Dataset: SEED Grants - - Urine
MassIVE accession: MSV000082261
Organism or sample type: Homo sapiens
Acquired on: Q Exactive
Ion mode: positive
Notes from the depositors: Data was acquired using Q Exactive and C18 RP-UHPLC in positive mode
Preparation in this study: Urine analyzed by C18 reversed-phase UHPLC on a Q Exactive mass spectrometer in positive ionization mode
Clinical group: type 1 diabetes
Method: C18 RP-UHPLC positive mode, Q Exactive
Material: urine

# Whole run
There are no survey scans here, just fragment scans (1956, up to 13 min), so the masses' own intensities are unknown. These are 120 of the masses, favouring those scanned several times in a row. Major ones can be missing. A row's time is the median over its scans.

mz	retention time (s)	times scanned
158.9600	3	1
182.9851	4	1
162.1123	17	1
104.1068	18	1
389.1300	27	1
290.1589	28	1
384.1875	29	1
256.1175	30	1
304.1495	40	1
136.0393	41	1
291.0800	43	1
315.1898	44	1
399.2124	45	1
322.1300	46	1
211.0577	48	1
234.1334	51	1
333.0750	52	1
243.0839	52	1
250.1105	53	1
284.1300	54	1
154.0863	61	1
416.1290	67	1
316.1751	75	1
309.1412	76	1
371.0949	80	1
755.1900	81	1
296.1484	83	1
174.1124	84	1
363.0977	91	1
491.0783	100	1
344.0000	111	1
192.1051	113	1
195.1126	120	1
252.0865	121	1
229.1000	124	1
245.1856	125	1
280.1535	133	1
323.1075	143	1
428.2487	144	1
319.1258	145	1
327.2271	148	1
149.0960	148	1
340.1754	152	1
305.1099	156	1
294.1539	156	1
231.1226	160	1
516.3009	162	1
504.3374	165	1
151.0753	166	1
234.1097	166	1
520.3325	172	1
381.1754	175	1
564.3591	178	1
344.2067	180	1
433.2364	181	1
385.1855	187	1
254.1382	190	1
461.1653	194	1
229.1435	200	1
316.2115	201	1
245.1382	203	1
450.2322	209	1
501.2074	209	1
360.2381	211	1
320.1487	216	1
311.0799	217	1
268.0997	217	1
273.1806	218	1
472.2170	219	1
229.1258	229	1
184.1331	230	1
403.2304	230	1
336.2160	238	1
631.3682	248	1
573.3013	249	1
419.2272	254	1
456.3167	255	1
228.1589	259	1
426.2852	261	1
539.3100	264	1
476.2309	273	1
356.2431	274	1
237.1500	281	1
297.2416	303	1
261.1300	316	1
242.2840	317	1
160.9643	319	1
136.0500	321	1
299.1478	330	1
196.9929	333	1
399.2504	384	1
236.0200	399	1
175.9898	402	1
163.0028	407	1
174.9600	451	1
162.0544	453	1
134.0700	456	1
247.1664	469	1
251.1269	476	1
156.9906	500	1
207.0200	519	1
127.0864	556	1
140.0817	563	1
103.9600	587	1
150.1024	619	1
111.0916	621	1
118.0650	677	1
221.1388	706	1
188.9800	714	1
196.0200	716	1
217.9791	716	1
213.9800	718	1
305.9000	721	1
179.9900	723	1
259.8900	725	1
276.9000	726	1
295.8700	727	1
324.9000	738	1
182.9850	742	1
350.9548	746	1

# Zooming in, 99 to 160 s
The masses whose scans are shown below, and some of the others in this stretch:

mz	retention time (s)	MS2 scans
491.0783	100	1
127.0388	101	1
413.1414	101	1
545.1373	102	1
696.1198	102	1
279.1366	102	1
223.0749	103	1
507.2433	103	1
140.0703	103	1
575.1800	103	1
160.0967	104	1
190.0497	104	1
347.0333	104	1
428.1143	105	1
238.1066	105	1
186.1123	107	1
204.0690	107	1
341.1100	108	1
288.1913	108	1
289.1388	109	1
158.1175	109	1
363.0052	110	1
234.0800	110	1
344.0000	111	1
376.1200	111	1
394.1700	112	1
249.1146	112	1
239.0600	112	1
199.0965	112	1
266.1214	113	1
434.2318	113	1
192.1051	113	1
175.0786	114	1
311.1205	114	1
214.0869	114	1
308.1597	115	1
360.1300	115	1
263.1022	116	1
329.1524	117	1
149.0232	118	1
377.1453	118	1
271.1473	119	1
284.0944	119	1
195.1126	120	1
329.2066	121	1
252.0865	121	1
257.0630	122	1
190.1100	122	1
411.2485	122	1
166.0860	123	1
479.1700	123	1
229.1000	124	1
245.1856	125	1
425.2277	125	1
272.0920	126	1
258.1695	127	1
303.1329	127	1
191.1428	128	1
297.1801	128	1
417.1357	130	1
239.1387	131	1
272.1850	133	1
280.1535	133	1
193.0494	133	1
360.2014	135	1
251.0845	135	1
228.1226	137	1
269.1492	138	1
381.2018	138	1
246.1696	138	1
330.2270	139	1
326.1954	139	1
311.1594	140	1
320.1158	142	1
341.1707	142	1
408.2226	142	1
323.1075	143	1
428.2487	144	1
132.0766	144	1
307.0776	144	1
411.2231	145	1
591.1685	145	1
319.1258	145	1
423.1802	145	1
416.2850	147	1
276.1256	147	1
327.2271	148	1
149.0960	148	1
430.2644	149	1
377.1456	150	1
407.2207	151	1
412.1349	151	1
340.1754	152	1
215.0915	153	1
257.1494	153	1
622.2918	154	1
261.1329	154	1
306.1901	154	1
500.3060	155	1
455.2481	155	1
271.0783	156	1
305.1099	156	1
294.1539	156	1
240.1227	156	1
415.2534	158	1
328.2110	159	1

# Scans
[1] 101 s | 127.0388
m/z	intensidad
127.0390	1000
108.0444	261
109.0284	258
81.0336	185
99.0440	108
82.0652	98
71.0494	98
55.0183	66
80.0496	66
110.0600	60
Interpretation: Neutral losses: H2O to 109.0284, CO to 99.0440, CH2O2 to 81.0336. Low-mass fragments fit 109.0284 C6H5O2+, 99.0440 C5H7O2+, 81.0336 C5H5O+, 71.0494 C4H7O+, 55.0183 C3H3O+. Formula: undetermined. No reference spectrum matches.

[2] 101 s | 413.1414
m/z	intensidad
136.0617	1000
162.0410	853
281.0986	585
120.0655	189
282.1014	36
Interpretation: [M+H]+ of N6-Threonylcarbamoyladenosine (C15H20N6O8); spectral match. CC(O)C(NC(=O)Nc1ncnc2c1ncn2C1OC(CO)C(O)C1O)C(=O)O.
Assigned peaks: 281.0986: C10H13N6O4+ (piece *n1cnc2c(NC(=O)NC(C(=O)O)C(C)O)ncnc21) | 162.0410: C6H4N5O+ | 136.0617: C5H6N5+ protonated adenine | 120.0655: C4H10NO3+ (piece *NC(C(=O)O)C(C)O)

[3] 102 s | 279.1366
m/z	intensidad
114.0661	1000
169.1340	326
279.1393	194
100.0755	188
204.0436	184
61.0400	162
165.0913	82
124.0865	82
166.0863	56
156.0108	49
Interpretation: Best ion formula, uncertain: C11H23N2O4S+. This ion alone may not settle the call.

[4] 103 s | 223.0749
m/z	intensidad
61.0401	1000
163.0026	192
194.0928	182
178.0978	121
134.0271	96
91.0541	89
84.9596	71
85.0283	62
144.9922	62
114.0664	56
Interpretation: Likely formula C7H14N2O4S ([M+H]+, ion C7H15N2O4S+). A better scan would help confirm this.
Possible structures for C7H14N2O4S [M+H]+ (probability): Cystathionine, NC(CCSCC(N)C(=O)O)C(=O)O: 0.19 | other: 0.81
Assigned peaks: 134.0271: C4H8NO2S+ loss of C3H7NO2 | 91.0541: C7H7+ | 85.0283: C4H5O2+ loss of C3H10N2O2S

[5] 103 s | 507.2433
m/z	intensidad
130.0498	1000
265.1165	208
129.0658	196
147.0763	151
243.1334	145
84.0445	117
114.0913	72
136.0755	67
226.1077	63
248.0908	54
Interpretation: Best ion formula, uncertain: C22H36N4NaO8+. A better scan would help confirm this.
Assigned peaks: 265.1165: C11H18N2NaO4+ | 248.0908: C13H14NO4+ | 243.1334: C11H19N2O4+ | 226.1077: C11H16NO4+ | 147.0763: C5H11N2O3+ | 136.0755: C8H10NO+ | 130.0498: C5H8NO3+ | 129.0658: C5H9N2O2+ | 114.0913: C6H12NO+ | 84.0445: C4H6NO+

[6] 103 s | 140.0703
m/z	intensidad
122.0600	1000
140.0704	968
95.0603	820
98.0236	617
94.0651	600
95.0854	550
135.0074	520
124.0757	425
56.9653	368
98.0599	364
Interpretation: Ion formula C7H10NO2+; adduct and structure open.

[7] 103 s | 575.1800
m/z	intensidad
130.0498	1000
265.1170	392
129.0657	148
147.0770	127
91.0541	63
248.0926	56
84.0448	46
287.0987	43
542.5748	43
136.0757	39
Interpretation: Low-mass fragments fit 147.0770 C5H11N2O3+, 130.0498 C5H8NO3+, 129.0657 C5H9N2O2+, 91.0541 C7H7+. Formula: undetermined. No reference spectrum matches.

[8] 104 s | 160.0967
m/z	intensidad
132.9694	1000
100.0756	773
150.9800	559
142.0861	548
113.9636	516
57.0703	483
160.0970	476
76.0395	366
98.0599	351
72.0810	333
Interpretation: Likely formula C7H13NO3 ([M+H]+, ion C7H14NO3+).
Possible structures for C7H13NO3 [M+H]+ (probability): Gly-C5:0, CCCCC(=O)NCC(=O)O: 0.08 | Isovalerylglycine, CC(C)CC(=O)NCC(=O)O: 0.04 | 2-methylbutyrylglycine, CCC(C)C(=O)NCC(=O)O: 0.03 | other: 0.85
Assigned peaks: 160.0970: precursor | 142.0861: C7H12NO2+ loss of H2O | 100.0756: C5H10NO+ loss of C2H4O2 | 98.0599: C5H8NO+ loss of C2H6O2 | 76.0395: C2H6NO2+ loss of C5H8O | 72.0810: C4H10N+ loss of C3H4O3 | 57.0703: C4H9+ loss of C3H5NO3

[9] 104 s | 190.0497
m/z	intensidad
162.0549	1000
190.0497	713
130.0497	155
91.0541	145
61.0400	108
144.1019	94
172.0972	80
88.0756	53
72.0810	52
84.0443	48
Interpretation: Likely formula C10H7NO3 ([M+H]+, ion C10H8NO3+).
Possible structures for C10H7NO3 [M+H]+ (probability): Kynurenic acid, O=C(O)c1cc(=O)c2ccccc2[nH]1: 0.36 | 8-hydroxy-2-quinolinecarboxylic acid, O=C(O)c1ccc2cccc(O)c2n1: 0.04 | other: 0.60
Assigned peaks: 190.0497: precursor | 162.0549: C9H8NO2+ loss of CO | 91.0541: C7H7+ loss of C3HNO3

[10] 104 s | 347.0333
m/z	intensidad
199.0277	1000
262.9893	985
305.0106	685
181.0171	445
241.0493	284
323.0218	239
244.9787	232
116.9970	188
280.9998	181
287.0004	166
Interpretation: Formula: undetermined. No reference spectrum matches.

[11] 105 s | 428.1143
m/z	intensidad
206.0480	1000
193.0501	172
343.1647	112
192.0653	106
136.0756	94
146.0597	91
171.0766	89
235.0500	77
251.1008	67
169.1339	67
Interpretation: Low-mass fragments fit 171.0766 C7H11N2O3+, 169.1339 C9H17N2O+, 136.0756 C8H10NO+. Formula: undetermined. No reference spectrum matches.

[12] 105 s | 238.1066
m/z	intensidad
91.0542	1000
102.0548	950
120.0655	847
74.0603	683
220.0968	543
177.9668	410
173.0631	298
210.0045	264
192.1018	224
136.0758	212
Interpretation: [M+H]+ of C12H15NO4; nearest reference CC(O)C(NC(=O)Cc1ccccc1)C(=O)O, or a close isomer.
Assigned peaks: 220.0968: C12H14NO3+ loss of H2O | 192.1018: C11H14NO2+ loss of CH2O2 | 120.0655: C4H10NO3+ loss of C8H6O | 102.0548: C4H8NO2+ loss of C8H8O2 | 91.0542: C7H7+ loss of C5H9NO4 | 74.0603: C3H8NO+ loss of C9H8O3

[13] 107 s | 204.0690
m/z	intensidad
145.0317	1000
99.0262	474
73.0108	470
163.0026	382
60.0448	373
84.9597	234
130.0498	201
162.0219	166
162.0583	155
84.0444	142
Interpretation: Likely formula C8H13NO3S ([M+H]+, ion C8H14NO3S+).
Possible structures for C8H13NO3S [M+H]+ (probability): N-acetyl-S-allylcysteine, C=CCSCC(NC(C)=O)C(=O)O: 0.48 | other: 0.52
Assigned peaks: 162.0583: C6H12NO2S+ loss of C2H2O | 162.0219: C5H8NO3S+ loss of C3H6 | 145.0317: C6H9O2S+ loss of C2H5NO | 130.0498: C5H8NO3+ loss of C3H6S | 99.0262: C5H7S+ loss of C3H7NO3 | 84.0444: C4H6NO+ loss of C4H8O2S | 73.0108: C3H5S+ loss of C5H9NO3 | 60.0448: C2H6NO+ loss of C6H8O2S

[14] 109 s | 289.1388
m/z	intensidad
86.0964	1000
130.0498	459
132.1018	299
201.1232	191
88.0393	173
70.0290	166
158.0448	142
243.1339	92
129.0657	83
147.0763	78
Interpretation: Likely formula C12H20N2O6 ([M+H]+, ion C12H21N2O6+).
Assigned peaks: 243.1339: C11H19N2O4+ loss of CH2O2 | 201.1232: C9H17N2O3+ loss of C3H4O3 | 158.0448: C6H8NO4+ loss of C6H13NO2 | 147.0763: C5H11N2O3+ loss of C7H10O3 | 132.1018: C6H14NO2+ loss of C6H7NO4 | 130.0498: C5H8NO3+ loss of C7H13NO3 | 129.0657: C5H9N2O2+ loss of C7H12O4 | 88.0393: C3H6NO2+ | 86.0964: C5H12N+ | 70.0290: C3H4NO+

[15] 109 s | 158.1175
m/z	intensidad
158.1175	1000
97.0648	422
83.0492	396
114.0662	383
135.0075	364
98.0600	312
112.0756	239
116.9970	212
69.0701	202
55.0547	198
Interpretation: Ion formula C8H16NO2+; adduct and structure open.
Assigned peaks: 158.1175: precursor | 112.0756: C6H10NO+ loss of C2H6O | 98.0600: C5H8NO+ loss of C3H8O | 97.0648: C6H9O+ loss of C2H7NO | 83.0492: C5H7O+ loss of C3H9NO | 69.0701: C5H9+ loss of C3H7NO2 | 55.0547: C4H7+ loss of C4H9NO2

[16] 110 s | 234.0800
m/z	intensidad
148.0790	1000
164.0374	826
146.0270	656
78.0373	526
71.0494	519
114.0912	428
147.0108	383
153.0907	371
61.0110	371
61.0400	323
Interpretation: Likely formula C9H15NO4S ([M+H]+, ion C9H16NO4S+). Class: Fatty Acyls.
Possible structures for C9H15NO4S [M+H]+ (probability): CC(C)C(=O)NCCSC(=O)CC(=O)O: 0.26 | CCCC(=O)NCCSC(=O)CC(=O)O (in silico): 0.03 | other: 0.71
Assigned peaks: 164.0374: C5H10NO3S+ loss of C4H6O | 153.0907: C9H13O2+ loss of H3NO2S | 148.0790: C6H14NOS+ loss of C3H2O3 | 147.0108: C5H7O3S+ loss of C4H9NO | 146.0270: C5H8NO2S+ loss of C4H8O2 | 114.0912: C6H12NO+ loss of C3H4O3S | 78.0373: C2H8NS+ loss of C7H8O4 | 71.0494: C4H7O+ loss of C5H9NO3S | 61.0110: C2H5S+ loss of C7H11NO4

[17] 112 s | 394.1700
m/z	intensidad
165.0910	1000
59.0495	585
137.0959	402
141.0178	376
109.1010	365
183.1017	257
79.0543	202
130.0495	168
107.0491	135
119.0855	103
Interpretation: Likely formula C16H24O10 ([M+NH4]+, ion C16H28NO10+).
Assigned peaks: 183.1017: C10H15O3+ | 165.0910: C10H13O2+ | 141.0178: C6H5O4+ | 137.0959: C9H13O+ | 119.0855: C9H11+ | 109.1010: C8H13+ | 107.0491: C7H7O+ | 79.0543: C6H7+ | 59.0495: C3H7O+

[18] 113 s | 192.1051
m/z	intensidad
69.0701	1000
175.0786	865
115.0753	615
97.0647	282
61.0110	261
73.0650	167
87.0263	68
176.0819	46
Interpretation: Ion formula C8H18NO2S+; adduct and structure open.
Assigned peaks: 175.0786: C8H15O2S+ loss of NH3 | 115.0753: C6H11O2+ loss of C2H7NS | 97.0647: C6H9O+ | 87.0263: C4H7S+ loss of C4H11NO2 | 73.0650: C4H9O+ loss of C4H9NOS | 69.0701: C5H9+ loss of C3H9NO2S | 61.0110: C2H5S+ loss of C6H13NO2

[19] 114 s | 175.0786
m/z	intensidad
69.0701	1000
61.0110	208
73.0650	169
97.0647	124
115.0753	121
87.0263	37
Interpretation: Ion formula C8H15O2S+; adduct and structure open.
Assigned peaks: 115.0753: C6H11O2+ loss of C2H4S | 97.0647: C6H9O+ loss of C2H6OS | 73.0650: C4H9O+ loss of C4H6OS | 69.0701: C5H9+ loss of C3H6O2S | 61.0110: C2H5S+ loss of C6H10O2

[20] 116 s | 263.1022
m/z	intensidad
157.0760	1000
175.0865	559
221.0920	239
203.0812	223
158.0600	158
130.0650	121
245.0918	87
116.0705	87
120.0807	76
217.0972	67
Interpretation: Ion formula C13H15N2O4+; adduct and structure open. Class: Indoles and derivatives.
Assigned peaks: 245.0918: C13H13N2O3+ loss of H2O | 221.0920: C11H13N2O3+ loss of C2H2O | 217.0972: C12H13N2O2+ loss of CH2O2 | 203.0812: C11H11N2O2+ loss of C2H4O2 | 175.0865: C10H11N2O+ loss of C3H4O3 | 158.0600: C10H8NO+ loss of C3H7NO3 | 157.0760: C10H9N2+ loss of C3H6O4 | 130.0650: C9H8N+ loss of C4H7NO4 | 120.0807: C8H10N+ loss of C5H5NO4 | 116.0705: C5H10NO2+ loss of C8H5NO2

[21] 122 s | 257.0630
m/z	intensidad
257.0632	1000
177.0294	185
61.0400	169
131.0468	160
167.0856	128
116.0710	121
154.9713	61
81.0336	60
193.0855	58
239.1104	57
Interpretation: Low-mass fragments fit 81.0336 C5H5O+. Formula: undetermined. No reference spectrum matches.

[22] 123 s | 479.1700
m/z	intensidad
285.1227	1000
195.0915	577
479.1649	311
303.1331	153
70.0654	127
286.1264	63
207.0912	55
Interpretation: Low-mass fragments fit 70.0654 C4H8N+. Formula: undetermined. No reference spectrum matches.

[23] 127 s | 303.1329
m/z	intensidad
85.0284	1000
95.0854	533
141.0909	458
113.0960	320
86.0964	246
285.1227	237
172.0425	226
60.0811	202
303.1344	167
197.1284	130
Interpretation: Neutral losses: H2O to 285.1227. Ranked ion formulas (unconfirmed): C16H19N2O4+, score 0.80. Top candidate: [M+H]+ of C16H18N2O4. If C16H19N2O4+: assigned product ions: 285.1227 C16H17N2O3+, 141.0909 C8H13O2+, 113.0960 C7H13O+, 95.0854 C7H11+, 86.0964 C5H12N+, 85.0284 C4H5O2+, 60.0811 C3H10N+. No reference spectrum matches.

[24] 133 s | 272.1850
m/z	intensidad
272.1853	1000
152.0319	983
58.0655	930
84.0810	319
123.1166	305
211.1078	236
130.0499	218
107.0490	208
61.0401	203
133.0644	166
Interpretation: Likely formula C14H25NO4 ([M+H]+, ion C14H26NO4+). A better scan would help confirm this.
Possible structures for C14H25NO4 [M+H]+ (probability): CC1(C)CC(OC(=O)CCCC(=O)O)CC(C)(C)N1: 0.19 | COC(=O)CCC(=O)OC1CC(C)(C)NC(C)(C)C1: 0.11 | CC(CC(=O)OC1CC(C)(C)NC(C)(C)C1)C(=O)O: 0.04 | other: 0.66
Assigned peaks: 272.1853: precursor | 133.0644: C9H9O+ | 130.0499: C5H8NO3+ loss of C9H18O | 123.1166: C9H15+ loss of C5H11NO4 | 107.0490: C7H7O+ | 84.0810: C5H10N+ loss of C9H16O4 | 58.0655: C3H8N+

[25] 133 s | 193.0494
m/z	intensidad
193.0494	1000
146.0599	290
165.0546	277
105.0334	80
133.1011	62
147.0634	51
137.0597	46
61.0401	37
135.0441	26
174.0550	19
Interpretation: Best ion formula, uncertain: C10H9O4+.

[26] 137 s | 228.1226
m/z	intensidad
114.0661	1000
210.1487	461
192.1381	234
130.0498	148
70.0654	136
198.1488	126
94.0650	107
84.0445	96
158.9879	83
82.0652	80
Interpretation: Ion formula C11H18NO4+; adduct and structure open. A better scan would help confirm this.

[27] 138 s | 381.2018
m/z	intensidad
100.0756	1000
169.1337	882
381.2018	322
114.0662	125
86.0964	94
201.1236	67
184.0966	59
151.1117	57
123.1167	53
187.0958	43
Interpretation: Ranked ion formulas (unconfirmed): C19H29N2O6+, score 0.56. Top candidate: [M+H]+ of C19H28N2O6. If C19H29N2O6+: assigned product ions: 201.1236 C9H17N2O3+, 187.0958 C9H15O4+, 184.0966 C9H14NO3+, 169.1337 C9H17N2O+, 151.1117 C10H15O+, 123.1167 C9H15+, 100.0756 C5H10NO+, 86.0964 C5H12N+. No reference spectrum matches.

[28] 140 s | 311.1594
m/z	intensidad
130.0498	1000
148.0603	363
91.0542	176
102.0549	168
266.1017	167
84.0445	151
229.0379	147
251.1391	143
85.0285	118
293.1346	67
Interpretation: Best ion formula, uncertain: C15H23N2O5+. This spectrum alone may not be enough to confirm it.
Assigned peaks: 266.1017: C13H16NO5+ loss of C2H7N | 251.1391: C13H19N2O3+ loss of C2H4O2 | 148.0603: C5H10NO4+ loss of C10H13NO | 130.0498: C5H8NO3+ loss of C10H15NO2 | 102.0549: C4H8NO2+ | 91.0542: C7H7+ | 85.0285: C4H5O2+ | 84.0445: C4H6NO+

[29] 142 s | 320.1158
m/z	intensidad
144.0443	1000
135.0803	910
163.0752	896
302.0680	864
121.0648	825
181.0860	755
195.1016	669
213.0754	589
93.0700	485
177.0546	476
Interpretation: Likely formula C13H21NO6S ([M+H]+, ion C13H22NO6S+). A better scan would help confirm this.
Assigned peaks: 213.0754: C10H13O5+ loss of C3H9NOS | 195.1016: C11H15O3+ loss of C2H7NO3S | 181.0860: C10H13O3+ loss of C3H9NO3S | 177.0546: C10H9O3+ | 163.0752: C10H11O2+ | 144.0443: C9H6NO+ | 135.0803: C9H11O+ loss of C4H11NO5S | 121.0648: C8H9O+ loss of C5H13NO5S | 93.0700: C7H9+

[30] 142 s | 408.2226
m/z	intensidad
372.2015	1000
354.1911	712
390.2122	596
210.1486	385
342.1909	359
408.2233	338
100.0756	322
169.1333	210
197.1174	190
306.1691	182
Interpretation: Likely formula C18H33NO9 ([M+H]+, ion C18H34NO9+).
Assigned peaks: 408.2233: precursor | 390.2122: C18H32NO8+ loss of H2O | 372.2015: C18H30NO7+ loss of 2 H2O | 354.1911: C18H28NO6+ loss of 3 H2O | 342.1909: C17H28NO6+ | 306.1691: C17H24NO4+ | 210.1486: C12H20NO2+ loss of C6H14O7 | 197.1174: C11H17O3+ | 100.0756: C5H10NO+

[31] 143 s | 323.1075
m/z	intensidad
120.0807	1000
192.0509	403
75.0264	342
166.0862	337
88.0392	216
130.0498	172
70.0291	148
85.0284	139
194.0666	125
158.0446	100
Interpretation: Best ion formula, uncertain: C12H23N2O4S2+. A better scan would help confirm this.
Assigned peaks: 194.0666: C7H16NOS2+ loss of C5H7NO3 | 192.0509: C7H14NOS2+ loss of C5H9NO3 | 166.0862: C9H12NO2+ | 158.0446: C6H8NO4+ loss of C6H15NS2 | 130.0498: C5H8NO3+ loss of C7H15NOS2 | 120.0807: C8H10N+ | 88.0392: C3H6NO2+ | 85.0284: C4H5O2+ | 75.0264: C3H7S+ | 70.0291: C3H4NO+

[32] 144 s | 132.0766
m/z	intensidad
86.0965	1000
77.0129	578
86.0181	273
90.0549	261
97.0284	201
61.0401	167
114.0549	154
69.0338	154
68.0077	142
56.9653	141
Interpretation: Likely formula C4H9N3O2 ([M+H]+, ion C4H10N3O2+). Some main peaks are unassigned, so the spectrum may be mixed.

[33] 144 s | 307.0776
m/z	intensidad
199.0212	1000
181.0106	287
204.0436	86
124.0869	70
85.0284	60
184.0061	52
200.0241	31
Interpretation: Tentatively P-cresol glucuronide, Cc1ccc(OC2OC(C(=O)O)C(O)C(O)C2O)cc1 or a related isomer (C13H16O7, [M+Na]+).
Possible structures for C13H16O7 [M+Na]+ (probability): P-cresol glucuronide, Cc1ccc(OC2OC(C(=O)O)C(O)C(O)C2O)cc1: 0.20 | other: 0.80
Assigned peaks: 199.0212: C6H8NaO6+ loss of C7H8O | 181.0106: C6H6NaO5+ loss of C7H10O2 | 85.0284: C4H5O2+

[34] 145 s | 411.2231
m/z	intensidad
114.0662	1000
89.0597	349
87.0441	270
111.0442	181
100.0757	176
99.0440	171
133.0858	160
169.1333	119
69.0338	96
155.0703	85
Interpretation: Low-mass fragments fit 169.1333 C9H17N2O+, 155.0703 C8H11O3+, 133.0858 C6H13O3+, 114.0662 C4H8N3O+, 111.0442 C6H7O2+, 100.0757 C5H10NO+, 99.0440 C5H7O2+, 89.0597 C4H9O2+, 87.0441 C4H7O2+, 69.0338 C4H5O+. Often a marker: 133.0858 (polyethylene glycol unit), 89.0597 (polyethylene glycol unit); isomers are possible. Ranked ion formulas (unconfirmed): C19H31N4O6+, score 0.30. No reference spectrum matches.

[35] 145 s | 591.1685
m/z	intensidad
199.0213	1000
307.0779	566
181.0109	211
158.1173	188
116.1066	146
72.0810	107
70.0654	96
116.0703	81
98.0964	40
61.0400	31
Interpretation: Tentatively P-cresol glucuronide, Cc1ccc(OC2OC(C(=O)O)C(O)C(O)C2O)cc1 or a related isomer (C13H16O7, [2M+Na]+). This ion alone may not settle the call.
Assigned peaks: 307.0779: C13H16NaO7+ | 199.0213: C6H8NaO6+ | 181.0109: C6H6NaO5+

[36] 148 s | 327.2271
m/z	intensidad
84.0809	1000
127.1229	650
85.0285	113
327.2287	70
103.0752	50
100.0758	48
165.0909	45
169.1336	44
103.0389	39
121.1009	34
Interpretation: Best ion formula, uncertain: C17H31N2O4+. This ion alone may not settle the call.
Assigned peaks: 327.2287: precursor | 169.1336: C9H17N2O+ loss of C8H14O3 | 165.0909: C10H13O2+ loss of C7H18N2O2 | 127.1229: C7H15N2+ | 103.0752: C5H11O2+ | 100.0758: C5H10NO+ | 85.0285: C4H5O2+ | 84.0809: C5H10N+

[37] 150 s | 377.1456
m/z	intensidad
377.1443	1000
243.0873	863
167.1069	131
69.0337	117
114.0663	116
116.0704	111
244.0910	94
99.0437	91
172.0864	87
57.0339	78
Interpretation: Likely Riboflavin, Cc1cc2nc3c(=O)[nH]c(=O)nc-3n(CC(O)C(O)C(O)CO)c2cc1C (C17H20N4O6, [M+H]+).
Possible structures for C17H20N4O6 [M+H]+ (probability): Riboflavin, Cc1cc2nc3c(=O)[nH]c(=O)nc-3n(CC(O)C(O)C(O)CO)c2cc1C: 0.76 | Cc1cc2nc3[nH]c(=O)n(CC(O)C(O)C(O)CO)c(=O)c3nc2cc1C: 0.06 | Cc1cccc2c1nc1c(=O)n(C)c(=O)nc-1n2CC(O)C(O)C(O)CO: 0.06 | Cc1cc2nc(-c3nnco3)c(=O)n(CC(O)C(O)C(O)CO)c2cc1C: 0.05 | other: 0.07
Assigned peaks: 377.1443: precursor | 243.0873: C12H11N4O2+ (piece *n1c2nc(=O)[nH]c(=O)c-2nc2cc(C)c(C)cc21) | 172.0864: C10H10N3+ | 167.1069: C10H15O2+ | 116.0704: C5H10NO2+ | 114.0663: C4H8N3O+ | 99.0437: C5H7O2+ | 69.0337: C4H5O+ | 57.0339: C3H5O+

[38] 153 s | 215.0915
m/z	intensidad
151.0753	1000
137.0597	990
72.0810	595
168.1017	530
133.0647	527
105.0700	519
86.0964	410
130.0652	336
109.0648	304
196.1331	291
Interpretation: Neutral losses: CH2O2 + H2O to 151.0753. Low-mass fragments fit 130.0652 C9H8N+, 109.0648 C7H9O+, 105.0700 C8H9+, 72.0810 C4H10N+. Often a marker: 130.0652 (indole methylene); isomers are possible. Formula: undetermined. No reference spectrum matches.

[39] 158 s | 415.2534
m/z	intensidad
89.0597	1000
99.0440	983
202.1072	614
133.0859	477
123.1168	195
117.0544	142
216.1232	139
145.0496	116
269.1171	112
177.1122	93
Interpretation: Likely Nonaethylene glycol, OCCOCCOCCOCCOCCOCCOCCOCCOCCO (C18H38O10, [M+H]+).
Possible structures for C18H38O10 [M+H]+ (probability): Nonaethylene glycol, OCCOCCOCCOCCOCCOCCOCCOCCOCCO: 0.76 | other: 0.24
Assigned peaks: 177.1122: C8H17O4+ (piece *CCOCCOCCOCCO) | 145.0496: C6H9O4+ | 133.0859: C6H13O3+ (piece *CCOCCOCCO) | 123.1168: C9H15+ | 117.0544: C5H9O3+ | 99.0440: C5H7O2+ | 89.0597: C4H9O2+ (piece *CCOCCO)

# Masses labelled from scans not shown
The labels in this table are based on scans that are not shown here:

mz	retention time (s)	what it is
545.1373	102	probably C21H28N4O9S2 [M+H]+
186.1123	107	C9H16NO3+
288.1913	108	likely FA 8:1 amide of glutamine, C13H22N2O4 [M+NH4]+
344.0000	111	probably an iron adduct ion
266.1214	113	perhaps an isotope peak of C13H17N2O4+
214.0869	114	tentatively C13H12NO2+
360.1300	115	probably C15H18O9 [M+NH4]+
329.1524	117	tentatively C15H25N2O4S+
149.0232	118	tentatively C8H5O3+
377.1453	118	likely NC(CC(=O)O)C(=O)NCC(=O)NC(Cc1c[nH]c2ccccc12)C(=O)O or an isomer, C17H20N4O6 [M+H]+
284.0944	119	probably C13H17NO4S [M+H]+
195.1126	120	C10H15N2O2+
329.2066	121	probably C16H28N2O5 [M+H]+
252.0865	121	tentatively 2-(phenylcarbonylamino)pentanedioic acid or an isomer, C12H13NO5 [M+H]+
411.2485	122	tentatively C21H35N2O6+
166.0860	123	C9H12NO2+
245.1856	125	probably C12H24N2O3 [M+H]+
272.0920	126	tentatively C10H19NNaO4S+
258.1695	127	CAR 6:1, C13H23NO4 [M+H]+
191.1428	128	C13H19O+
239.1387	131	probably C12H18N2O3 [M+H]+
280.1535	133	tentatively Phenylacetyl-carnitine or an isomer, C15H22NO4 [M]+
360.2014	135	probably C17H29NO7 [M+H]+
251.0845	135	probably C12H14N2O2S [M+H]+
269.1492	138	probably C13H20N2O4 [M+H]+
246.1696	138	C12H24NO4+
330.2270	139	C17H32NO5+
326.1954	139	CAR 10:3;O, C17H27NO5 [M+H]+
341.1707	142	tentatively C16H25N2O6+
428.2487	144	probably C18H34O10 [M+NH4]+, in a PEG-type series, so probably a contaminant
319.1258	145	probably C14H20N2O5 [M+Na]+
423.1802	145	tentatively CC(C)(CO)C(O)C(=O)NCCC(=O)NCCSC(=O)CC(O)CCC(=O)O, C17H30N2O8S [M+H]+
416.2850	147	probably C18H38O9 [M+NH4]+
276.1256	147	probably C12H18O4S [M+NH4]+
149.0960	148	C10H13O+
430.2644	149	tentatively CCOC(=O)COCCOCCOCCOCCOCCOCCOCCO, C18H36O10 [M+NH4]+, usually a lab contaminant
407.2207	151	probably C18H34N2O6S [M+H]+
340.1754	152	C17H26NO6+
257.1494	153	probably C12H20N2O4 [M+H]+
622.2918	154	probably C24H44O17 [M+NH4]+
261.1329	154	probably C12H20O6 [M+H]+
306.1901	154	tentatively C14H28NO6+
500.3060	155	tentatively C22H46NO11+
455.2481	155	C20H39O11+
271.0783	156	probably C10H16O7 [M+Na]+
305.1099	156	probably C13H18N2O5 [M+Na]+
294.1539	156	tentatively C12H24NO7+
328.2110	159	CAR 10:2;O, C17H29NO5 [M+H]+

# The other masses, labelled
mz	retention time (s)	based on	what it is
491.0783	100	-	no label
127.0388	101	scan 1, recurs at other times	no label (perhaps background, or a peak's tail)
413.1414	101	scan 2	putatively N6-Threonylcarbamoyladenosine, C15H20N6O8 [M+H]+
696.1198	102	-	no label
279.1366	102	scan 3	tentatively C11H23N2O4S+
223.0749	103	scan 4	probably C7H14N2O4S [M+H]+
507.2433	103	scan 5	tentatively C22H36N4NaO8+
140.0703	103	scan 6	probably C7H10NO2+
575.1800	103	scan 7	no label
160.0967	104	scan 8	probably C7H13NO3 [M+H]+
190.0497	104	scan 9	probably C10H7NO3 [M+H]+
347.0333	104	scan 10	no label
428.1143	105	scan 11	no label
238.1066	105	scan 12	tentatively CC(O)C(NC(=O)Cc1ccccc1)C(=O)O or an isomer, C12H15NO4 [M+H]+
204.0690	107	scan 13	probably C8H13NO3S [M+H]+
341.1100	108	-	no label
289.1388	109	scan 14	probably C12H20N2O6 [M+H]+
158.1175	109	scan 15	C8H16NO2+
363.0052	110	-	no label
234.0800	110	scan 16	probably C9H15NO4S [M+H]+
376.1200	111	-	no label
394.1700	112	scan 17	probably C16H24O10 [M+NH4]+
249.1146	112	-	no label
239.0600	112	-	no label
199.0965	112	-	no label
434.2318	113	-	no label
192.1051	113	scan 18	C8H18NO2S+
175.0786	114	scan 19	C8H15O2S+
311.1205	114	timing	probably [M+Na]+ of the molecule that gives 289.1388 (C12H20N2O6)
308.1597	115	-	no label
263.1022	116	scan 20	C13H15N2O4+
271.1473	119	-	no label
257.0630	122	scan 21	no label
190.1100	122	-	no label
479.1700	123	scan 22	no label
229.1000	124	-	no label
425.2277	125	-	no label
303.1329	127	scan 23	no label
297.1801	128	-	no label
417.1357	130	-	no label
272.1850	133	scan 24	probably C14H25NO4 [M+H]+
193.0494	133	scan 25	tentatively C10H9O4+
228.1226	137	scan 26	probably C11H18NO4+
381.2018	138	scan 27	no label
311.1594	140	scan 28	tentatively C15H23N2O5+
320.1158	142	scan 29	probably C13H21NO6S [M+H]+
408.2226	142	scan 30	probably C18H33NO9 [M+H]+
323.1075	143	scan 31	tentatively C12H23N2O4S2+
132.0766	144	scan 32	probably C4H9N3O2 [M+H]+ (the spectrum may be mixed)
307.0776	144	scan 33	tentatively P-cresol glucuronide or an isomer, C13H16O7 [M+Na]+
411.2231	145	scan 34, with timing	probably [M+H]+ of the molecule that gives 428.2487 (C18H34O10), in a PEG-type series, so probably a contaminant
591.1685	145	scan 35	tentatively P-cresol glucuronide or an isomer, C13H16O7 [2M+Na]+
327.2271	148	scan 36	tentatively C17H31N2O4+
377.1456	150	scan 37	likely Riboflavin, C17H20N4O6 [M+H]+
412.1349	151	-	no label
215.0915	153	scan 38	no label
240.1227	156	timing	probably [M+H-NH3]+ of the molecule that gives 257.1494 (C12H20N2O4)
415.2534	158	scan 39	likely Nonaethylene glycol, C18H38O10 [M+H]+, usually a lab contaminant

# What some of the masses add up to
- At 109 s, 2 masses probably come from one molecule, C12H20N2O6: 289.1388 [M+H]+ and 311.1205 [M+Na]+.
- At 144 s, 2 masses probably come from one molecule, C18H34O10, in a PEG-type series, so probably a contaminant: 428.2487 [M+NH4]+ and 411.2231 [M+H]+.
- At 153 s, 2 masses probably come from one molecule, C12H20N2O4: 257.1494 [M+H]+ and 240.1227 [M+H-NH3]+.